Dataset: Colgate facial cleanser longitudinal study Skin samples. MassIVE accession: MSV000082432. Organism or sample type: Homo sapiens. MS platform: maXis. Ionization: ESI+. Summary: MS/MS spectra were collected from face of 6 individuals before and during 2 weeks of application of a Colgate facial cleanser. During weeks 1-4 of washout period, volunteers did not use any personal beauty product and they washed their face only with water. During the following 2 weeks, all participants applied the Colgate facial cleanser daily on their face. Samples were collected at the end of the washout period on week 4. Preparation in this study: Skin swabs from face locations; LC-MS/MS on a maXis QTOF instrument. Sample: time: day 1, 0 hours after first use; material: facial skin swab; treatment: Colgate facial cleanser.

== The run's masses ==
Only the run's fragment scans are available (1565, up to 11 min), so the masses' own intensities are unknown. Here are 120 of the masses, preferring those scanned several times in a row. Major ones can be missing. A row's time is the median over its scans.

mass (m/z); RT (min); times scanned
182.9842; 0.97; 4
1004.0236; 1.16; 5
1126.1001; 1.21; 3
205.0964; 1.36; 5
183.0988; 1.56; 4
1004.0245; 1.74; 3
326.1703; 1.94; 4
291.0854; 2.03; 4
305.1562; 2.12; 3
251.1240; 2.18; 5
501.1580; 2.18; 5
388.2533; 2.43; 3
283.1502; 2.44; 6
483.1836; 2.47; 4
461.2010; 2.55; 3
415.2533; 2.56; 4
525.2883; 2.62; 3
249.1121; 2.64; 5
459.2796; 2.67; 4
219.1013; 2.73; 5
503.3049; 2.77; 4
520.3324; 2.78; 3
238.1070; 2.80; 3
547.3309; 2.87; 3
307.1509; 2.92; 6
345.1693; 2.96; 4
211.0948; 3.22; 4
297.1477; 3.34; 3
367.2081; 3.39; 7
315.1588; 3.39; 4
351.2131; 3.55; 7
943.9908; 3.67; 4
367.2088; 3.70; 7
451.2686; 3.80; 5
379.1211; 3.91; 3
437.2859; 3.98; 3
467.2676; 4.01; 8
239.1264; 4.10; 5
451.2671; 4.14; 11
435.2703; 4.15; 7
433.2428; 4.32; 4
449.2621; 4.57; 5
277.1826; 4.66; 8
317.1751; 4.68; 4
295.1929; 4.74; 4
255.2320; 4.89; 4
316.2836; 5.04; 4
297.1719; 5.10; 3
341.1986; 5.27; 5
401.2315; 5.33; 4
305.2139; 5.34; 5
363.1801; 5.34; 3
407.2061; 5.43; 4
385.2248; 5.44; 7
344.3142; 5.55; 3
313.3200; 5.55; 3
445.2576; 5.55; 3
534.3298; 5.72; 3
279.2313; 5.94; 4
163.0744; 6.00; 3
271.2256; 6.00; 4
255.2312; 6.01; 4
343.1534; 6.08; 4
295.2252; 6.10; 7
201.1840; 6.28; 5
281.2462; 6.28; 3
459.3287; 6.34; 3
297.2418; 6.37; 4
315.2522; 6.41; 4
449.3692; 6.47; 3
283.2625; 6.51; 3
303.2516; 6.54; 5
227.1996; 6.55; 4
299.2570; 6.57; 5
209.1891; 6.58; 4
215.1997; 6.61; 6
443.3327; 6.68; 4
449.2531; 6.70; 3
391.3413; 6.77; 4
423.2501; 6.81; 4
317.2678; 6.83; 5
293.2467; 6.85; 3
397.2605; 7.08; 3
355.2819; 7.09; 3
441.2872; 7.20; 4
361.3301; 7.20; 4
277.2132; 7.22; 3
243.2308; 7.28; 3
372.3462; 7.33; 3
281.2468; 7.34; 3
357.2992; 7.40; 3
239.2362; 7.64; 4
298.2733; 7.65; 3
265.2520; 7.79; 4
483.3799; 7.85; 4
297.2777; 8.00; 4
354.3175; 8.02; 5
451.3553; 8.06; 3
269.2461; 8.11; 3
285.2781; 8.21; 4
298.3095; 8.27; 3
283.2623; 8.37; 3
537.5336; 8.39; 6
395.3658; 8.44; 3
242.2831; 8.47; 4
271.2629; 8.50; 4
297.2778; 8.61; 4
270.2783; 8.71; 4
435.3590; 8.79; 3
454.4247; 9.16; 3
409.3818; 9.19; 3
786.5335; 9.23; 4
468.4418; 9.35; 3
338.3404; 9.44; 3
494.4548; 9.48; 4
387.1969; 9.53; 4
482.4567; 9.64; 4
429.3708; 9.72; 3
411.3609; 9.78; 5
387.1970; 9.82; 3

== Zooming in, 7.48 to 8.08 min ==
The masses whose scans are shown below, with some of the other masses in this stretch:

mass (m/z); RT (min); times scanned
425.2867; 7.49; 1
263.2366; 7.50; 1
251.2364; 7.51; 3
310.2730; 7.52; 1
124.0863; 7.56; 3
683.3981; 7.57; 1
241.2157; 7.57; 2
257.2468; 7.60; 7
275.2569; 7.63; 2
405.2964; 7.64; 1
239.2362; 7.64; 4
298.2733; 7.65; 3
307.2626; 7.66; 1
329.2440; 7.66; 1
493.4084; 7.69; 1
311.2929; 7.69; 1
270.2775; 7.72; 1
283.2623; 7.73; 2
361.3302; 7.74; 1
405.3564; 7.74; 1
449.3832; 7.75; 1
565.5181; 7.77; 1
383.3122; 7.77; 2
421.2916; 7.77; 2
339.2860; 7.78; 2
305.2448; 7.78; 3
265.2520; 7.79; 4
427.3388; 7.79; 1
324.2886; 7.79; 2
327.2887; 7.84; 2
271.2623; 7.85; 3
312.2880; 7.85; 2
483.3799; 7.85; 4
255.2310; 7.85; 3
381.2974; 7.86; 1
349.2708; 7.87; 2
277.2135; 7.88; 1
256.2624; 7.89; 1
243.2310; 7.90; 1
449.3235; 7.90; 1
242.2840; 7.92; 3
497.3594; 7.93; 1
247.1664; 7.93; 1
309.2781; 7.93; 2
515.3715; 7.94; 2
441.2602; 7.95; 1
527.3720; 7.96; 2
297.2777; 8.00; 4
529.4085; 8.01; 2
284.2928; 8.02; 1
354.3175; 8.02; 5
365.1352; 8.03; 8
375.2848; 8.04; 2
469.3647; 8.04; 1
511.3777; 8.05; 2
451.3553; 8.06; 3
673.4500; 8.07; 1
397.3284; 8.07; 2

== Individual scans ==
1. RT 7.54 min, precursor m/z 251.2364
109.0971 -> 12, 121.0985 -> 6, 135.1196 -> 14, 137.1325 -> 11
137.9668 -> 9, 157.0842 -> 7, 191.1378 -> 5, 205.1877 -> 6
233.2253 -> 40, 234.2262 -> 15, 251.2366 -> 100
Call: Ion C17H31O+, likely [M+H]+ of C17H30O; structure open.

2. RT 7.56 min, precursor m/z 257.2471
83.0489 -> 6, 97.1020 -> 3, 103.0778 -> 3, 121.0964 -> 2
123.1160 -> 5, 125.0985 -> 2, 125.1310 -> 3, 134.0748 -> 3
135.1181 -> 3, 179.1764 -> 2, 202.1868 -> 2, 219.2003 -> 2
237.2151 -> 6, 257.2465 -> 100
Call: Ion C16H33O2+, likely [M+H]+ of C16H32O2; structure open.

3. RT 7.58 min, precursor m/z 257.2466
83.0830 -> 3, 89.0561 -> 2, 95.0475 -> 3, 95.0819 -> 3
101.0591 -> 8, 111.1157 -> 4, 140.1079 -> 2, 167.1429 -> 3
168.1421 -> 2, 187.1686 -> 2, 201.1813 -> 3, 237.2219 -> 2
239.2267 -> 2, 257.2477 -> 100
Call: Ion formula C16H33O2+; adduct and structure open.

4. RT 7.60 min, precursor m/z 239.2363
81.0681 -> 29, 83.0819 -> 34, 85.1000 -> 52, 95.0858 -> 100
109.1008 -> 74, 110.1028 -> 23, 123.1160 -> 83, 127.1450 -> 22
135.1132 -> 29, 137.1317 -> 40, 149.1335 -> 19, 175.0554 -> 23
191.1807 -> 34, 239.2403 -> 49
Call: Ion C16H31O+, likely [M+H]+ of C16H30O; structure open.
Fragment ions:
- m/z 85.1000 C6H13+
- m/z 95.0858 C7H11+
- m/z 109.1008 C8H13+
- m/z 123.1160 C9H15+
- m/z 137.1317 C10H17+
- m/z 191.1807 C14H23+

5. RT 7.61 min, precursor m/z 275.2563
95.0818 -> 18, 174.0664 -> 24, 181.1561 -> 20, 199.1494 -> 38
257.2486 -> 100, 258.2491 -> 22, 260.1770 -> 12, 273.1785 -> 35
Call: Tentative composition C16H35O3+. A better scan would help confirm this.

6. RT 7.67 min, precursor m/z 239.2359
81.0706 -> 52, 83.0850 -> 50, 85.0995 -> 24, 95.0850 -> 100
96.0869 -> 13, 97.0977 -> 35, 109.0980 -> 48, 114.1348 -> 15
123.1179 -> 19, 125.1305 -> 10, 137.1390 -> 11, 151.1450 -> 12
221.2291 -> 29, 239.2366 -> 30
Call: Ion C16H31O+, likely [M+H-H2O]+ of C16H32O2; structure open. Class: Fatty Acyls. A better scan would help confirm this.
Fragment ions:
- m/z 81.0706 C6H9+
- m/z 83.0850 C6H11+
- m/z 95.0850 C7H11+
- m/z 123.1179 C9H15+
- m/z 239.2366 C16H31O+ (precursor)
Possible structures for C16H32O2 [M+H-H2O]+ (probability):
- Palmitic acid, CCCCCCCCCCCCCCCC(=O)O, p=0.42
- 2,3-dimethyltetradecanoic acid, CCCCCCCCCCCC(C)C(C)C(=O)O, p=0.03
- other, p=0.55

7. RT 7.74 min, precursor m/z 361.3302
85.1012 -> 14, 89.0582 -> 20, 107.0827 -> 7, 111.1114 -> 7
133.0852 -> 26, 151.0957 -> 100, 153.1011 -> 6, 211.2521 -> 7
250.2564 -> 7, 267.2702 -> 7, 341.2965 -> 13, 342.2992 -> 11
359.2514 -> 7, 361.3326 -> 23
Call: [M+H]+ of C21H44O4; a weak lead is 2-[2-(2-pentadecoxyethoxy)ethoxy]ethanol, CCCCCCCCCCCCCCCOCCOCCOCCO or something close to it. Class: Organooxygen compounds.
Fragment ions:
- m/z 85.1012 C6H13+
- m/z 151.0957 C6H15O4+
- m/z 361.3326 C21H45O4+ (precursor)

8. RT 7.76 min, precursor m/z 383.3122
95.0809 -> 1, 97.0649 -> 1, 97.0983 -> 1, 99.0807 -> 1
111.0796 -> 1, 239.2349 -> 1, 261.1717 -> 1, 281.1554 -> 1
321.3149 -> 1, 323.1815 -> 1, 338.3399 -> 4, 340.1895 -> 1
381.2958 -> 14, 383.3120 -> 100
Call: Elutes with scan 7, and the two masses fit one molecule, C21H44O4, as [M+H]+ there and [M+Na]+ here. Without that clue: Tentative composition C23H43O4+. A better scan would help confirm this.

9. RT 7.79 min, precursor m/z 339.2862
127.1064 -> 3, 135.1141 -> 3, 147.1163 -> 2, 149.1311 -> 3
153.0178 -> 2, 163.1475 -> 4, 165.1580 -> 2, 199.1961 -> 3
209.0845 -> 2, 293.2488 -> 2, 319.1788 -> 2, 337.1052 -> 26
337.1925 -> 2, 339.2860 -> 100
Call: Tentative composition C21H39O3+. A better scan would help confirm this.

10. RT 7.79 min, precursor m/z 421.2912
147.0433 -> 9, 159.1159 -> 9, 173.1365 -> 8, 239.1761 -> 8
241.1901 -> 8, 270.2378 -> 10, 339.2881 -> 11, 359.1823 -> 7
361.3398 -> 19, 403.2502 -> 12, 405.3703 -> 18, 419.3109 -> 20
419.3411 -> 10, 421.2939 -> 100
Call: Tentative composition C23H42NaO5+. Another ion of the same compound would help confirm this.

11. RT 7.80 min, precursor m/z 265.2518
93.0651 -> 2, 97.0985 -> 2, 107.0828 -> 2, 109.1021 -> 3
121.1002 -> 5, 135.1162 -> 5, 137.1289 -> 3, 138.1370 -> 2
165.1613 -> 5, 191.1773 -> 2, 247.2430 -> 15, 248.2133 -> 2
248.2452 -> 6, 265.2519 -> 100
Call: Ion formula C18H33O+; adduct and structure open. Possibly formed in the source.

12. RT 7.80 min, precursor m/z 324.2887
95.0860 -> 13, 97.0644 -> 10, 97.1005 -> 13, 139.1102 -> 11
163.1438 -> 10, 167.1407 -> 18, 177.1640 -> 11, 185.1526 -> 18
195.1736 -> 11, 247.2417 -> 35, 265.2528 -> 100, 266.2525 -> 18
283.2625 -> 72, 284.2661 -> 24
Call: Tentative composition C20H38NO2+.
Fragment ions:
- m/z 95.0860 C7H11+
- m/z 97.0644 C6H9O+
- m/z 97.1005 C7H13+
- m/z 139.1102 C9H15O+
- m/z 177.1640 C13H21+
- m/z 185.1526 C11H21O2+
- m/z 195.1736 C13H23O+
- m/z 247.2417 C18H31+ loss of C2H7NO2
- m/z 265.2528 C18H33O+ loss of C2H5NO
- m/z 283.2625 C18H35O2+ loss of C2H3N

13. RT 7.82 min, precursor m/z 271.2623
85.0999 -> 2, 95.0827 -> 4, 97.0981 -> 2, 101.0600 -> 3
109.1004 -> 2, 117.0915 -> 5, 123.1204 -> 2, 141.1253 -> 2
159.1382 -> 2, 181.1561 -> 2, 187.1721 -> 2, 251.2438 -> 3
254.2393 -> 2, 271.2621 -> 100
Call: Ion formula C17H35O2+; adduct and structure open.

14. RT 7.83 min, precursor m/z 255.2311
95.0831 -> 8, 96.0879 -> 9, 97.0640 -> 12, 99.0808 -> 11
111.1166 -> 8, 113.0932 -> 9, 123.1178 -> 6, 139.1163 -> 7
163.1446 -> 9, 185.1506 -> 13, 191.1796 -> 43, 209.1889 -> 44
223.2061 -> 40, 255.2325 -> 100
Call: Ion formula C16H31O2+; adduct and structure open. Class: Fatty Acyls. A better scan would help confirm this.
Fragment ions:
- m/z 97.0640 C6H9O+
- m/z 99.0808 C6H11O+
- m/z 111.1166 C8H15+
- m/z 123.1178 C9H15+
- m/z 191.1796 C14H23+
- m/z 209.1889 C14H25O+ loss of C2H6O
- m/z 223.2061 C15H27O+ loss of CH4O
- m/z 255.2325 C16H31O2+ (precursor)

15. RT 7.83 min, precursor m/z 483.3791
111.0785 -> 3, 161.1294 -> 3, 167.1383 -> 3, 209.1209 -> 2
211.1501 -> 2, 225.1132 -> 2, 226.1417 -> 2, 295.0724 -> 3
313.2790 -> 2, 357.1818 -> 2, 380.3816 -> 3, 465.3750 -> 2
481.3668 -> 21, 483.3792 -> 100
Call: Tentative composition C30H52NaO3+. A better scan would help confirm this.

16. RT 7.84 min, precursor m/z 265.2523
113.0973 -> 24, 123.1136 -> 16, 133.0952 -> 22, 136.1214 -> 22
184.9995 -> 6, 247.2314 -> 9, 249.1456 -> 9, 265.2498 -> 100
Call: Tentative composition C18H33O+.

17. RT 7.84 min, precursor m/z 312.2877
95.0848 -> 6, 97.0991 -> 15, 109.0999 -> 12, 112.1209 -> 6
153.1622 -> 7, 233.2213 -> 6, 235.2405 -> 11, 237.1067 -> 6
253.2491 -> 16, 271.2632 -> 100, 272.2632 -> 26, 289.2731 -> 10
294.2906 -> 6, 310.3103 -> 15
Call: Tentative composition C19H38NO2+.
Fragment ions:
- m/z 95.0848 C7H11+
- m/z 109.0999 C8H13+
- m/z 153.1622 C11H21+
- m/z 235.2405 C17H31+ loss of C2H7NO2
- m/z 271.2632 C17H35O2+ loss of C2H3N

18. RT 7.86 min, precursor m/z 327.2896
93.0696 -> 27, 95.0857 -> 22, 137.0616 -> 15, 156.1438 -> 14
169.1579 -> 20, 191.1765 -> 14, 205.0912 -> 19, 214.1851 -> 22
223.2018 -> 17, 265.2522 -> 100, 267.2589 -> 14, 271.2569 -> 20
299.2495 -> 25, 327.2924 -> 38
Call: Ion C20H39O3+, likely [M+H]+ of C20H38O3; structure open.

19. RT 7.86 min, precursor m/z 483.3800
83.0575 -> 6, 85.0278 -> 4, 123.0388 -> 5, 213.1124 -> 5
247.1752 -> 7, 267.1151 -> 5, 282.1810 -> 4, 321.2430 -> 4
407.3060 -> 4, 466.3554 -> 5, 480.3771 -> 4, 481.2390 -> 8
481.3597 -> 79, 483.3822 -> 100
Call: Tentative composition C30H52NaO3+. A better scan would help confirm this.

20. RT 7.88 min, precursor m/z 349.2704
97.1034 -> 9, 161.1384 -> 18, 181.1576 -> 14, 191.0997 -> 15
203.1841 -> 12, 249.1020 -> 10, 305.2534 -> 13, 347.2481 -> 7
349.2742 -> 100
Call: Elutes with scan 18, and the two masses fit one molecule, C20H38O3, as [M+H]+ there and [M+Na]+ here. Going by this scan only: Tentative composition C22H37O3+. A better scan would help confirm this.

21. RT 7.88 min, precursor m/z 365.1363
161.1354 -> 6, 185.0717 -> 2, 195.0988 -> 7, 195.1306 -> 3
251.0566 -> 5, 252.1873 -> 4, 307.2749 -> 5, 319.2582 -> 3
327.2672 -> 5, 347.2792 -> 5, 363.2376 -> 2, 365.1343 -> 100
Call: Tentative composition C20H22NaO5+. A better scan would help confirm this.

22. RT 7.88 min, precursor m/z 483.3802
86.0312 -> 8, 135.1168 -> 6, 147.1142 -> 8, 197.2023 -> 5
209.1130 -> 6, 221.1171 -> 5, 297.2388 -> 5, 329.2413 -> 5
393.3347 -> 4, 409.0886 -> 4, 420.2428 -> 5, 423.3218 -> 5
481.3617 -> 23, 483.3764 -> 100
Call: Tentative composition C30H52NaO3+. A better scan would help confirm this.

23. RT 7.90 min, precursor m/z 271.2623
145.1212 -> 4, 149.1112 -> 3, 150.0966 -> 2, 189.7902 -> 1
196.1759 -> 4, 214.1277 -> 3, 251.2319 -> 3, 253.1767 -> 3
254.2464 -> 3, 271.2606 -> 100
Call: Ion C17H35O2+, likely [M+H]+ of C17H34O2; structure open.

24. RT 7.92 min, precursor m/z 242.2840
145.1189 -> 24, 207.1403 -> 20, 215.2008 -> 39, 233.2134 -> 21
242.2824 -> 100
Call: Ion formula C16H36N+; adduct and structure open.

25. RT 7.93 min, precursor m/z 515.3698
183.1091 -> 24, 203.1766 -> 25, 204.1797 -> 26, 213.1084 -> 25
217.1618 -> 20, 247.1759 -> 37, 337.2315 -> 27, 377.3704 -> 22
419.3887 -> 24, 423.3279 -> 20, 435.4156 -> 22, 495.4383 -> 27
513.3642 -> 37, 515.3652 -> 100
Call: Mass differences fit SO3 to 435.4156.

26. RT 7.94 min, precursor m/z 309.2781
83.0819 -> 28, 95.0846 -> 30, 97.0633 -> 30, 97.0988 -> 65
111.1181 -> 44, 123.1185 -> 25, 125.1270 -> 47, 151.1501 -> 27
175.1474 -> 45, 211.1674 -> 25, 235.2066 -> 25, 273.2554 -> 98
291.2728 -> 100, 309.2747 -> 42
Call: Ion formula C20H37O2+; adduct and structure open. Much of the strong signal is not assigned to this ion.

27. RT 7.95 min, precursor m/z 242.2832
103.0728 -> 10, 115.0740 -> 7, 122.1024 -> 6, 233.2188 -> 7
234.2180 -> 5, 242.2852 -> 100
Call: Ion formula C16H36N+; adduct and structure open.

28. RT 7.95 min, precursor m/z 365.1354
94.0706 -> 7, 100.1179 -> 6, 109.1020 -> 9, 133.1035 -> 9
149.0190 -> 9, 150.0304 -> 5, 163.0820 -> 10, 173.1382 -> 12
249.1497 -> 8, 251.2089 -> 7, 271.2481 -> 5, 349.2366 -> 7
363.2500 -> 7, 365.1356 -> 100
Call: Tentative composition C20H22NaO5+. A better scan would help confirm this.

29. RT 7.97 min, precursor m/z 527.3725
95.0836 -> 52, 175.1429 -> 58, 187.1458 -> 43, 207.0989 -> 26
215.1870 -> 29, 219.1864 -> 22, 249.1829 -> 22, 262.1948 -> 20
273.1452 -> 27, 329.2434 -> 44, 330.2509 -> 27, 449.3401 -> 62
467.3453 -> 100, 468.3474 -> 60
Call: Tentative composition C33H51O5+. A better scan would help confirm this. Much of the strong signal is not assigned to this ion.

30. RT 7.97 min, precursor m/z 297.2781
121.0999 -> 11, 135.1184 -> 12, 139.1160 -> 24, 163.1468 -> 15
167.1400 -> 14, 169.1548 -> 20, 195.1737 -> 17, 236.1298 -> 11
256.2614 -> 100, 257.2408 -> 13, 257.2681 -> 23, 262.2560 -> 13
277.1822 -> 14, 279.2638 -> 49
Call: Tentative composition C19H37O2+. Much of the strong signal is not assigned to this ion.

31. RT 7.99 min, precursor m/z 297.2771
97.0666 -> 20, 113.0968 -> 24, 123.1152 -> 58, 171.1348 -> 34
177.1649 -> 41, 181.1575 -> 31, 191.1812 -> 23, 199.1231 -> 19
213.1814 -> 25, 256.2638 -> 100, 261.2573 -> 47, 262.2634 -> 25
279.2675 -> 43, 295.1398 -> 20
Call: Ion C19H37O2+, likely [M+H]+ of C19H36O2; structure open. Much of the strong signal is not assigned to this ion.

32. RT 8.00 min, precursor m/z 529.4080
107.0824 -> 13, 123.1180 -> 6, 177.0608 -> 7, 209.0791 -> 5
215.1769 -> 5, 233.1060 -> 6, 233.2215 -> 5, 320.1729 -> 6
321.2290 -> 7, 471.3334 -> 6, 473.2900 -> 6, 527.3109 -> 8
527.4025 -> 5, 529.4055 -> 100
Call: Tentative composition C28H58NaO7+. Another ion of the same compound would help confirm this.

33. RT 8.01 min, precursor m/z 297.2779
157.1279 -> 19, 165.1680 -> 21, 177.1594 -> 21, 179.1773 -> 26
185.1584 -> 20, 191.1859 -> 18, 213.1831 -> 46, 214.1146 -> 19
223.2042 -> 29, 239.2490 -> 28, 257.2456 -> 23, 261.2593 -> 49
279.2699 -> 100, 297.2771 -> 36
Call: Ion formula C19H37O2+; adduct and structure open.

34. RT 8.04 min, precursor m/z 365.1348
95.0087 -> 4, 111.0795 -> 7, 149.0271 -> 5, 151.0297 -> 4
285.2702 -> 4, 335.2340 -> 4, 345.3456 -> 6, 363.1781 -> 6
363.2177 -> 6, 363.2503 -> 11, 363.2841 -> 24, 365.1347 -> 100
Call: Tentative composition C20H22NaO5+. A better scan would help confirm this.

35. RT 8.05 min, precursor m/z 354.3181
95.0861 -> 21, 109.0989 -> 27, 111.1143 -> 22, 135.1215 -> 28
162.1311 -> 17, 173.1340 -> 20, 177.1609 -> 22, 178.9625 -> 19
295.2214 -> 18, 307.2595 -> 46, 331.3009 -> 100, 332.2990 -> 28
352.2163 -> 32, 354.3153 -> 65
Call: Small ions: 95.0861 C7H11+.

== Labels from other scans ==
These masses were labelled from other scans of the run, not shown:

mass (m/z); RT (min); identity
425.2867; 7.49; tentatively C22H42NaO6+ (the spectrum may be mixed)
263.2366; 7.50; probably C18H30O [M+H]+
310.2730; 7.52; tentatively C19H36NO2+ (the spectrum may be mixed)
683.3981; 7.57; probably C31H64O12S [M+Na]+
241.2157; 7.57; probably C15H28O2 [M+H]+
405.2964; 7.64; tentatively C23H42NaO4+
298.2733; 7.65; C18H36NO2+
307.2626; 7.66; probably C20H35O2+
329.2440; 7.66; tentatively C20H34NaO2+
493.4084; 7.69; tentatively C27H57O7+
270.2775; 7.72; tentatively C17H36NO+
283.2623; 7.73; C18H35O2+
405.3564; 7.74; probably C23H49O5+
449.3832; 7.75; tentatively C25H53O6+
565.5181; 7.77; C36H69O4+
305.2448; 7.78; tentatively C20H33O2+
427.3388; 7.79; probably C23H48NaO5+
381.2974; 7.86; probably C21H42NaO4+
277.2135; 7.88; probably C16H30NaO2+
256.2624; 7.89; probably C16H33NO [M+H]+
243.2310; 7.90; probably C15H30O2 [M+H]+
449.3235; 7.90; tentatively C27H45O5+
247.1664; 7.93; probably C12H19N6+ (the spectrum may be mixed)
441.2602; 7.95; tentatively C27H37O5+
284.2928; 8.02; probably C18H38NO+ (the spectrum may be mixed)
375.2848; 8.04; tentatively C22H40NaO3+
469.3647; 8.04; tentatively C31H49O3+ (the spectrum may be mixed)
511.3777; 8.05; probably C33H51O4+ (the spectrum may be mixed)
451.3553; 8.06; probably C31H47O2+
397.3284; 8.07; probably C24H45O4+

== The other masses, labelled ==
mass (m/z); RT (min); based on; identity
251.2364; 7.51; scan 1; probably C17H30O [M+H]+
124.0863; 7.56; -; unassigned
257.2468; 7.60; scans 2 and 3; probably C16H32O2 [M+H]+
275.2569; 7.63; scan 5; tentatively C16H35O3+
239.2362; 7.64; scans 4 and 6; probably C16H30O [M+H]+
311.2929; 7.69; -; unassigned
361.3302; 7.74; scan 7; tentatively 2-[2-(2-pentadecoxyethoxy)ethoxy]ethanol or an isomer, C21H44O4 [M+H]+, usually a lab contaminant
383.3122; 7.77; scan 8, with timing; tentatively C23H43O4+, though it may just be [M+Na]+ of the molecule that gives 361.3302 (tentatively 2-[2-(2-pentadecoxyethoxy)ethoxy]ethanol or an isomer), usually a lab contaminant
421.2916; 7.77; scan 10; tentatively C23H42NaO5+
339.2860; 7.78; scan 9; tentatively C21H39O3+
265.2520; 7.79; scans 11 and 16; probably C18H33O+
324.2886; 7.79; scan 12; tentatively C20H38NO2+
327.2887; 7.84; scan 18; probably C20H38O3 [M+H]+
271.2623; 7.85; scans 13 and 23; probably C17H34O2 [M+H]+
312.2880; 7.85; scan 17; tentatively C19H38NO2+
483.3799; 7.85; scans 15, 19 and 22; tentatively C30H52NaO3+
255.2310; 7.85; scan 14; probably C16H31O2+
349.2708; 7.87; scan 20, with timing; tentatively C22H37O3+, though it may just be [M+Na]+ of the molecule that gives 327.2887 (C20H38O3)
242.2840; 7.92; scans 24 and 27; probably C16H36N+
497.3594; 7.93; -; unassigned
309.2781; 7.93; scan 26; probably C20H37O2+ (the spectrum may be mixed)
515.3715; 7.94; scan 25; unassigned
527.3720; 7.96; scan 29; tentatively C33H51O5+ (the spectrum may be mixed)
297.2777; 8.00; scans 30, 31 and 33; probably C19H36O2 [M+H]+ (the spectrum may be mixed)
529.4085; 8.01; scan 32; tentatively C28H58NaO7+
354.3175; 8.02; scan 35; unassigned
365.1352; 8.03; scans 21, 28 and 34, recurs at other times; tentatively C20H22NaO5+ (perhaps background, or a peak's tail)
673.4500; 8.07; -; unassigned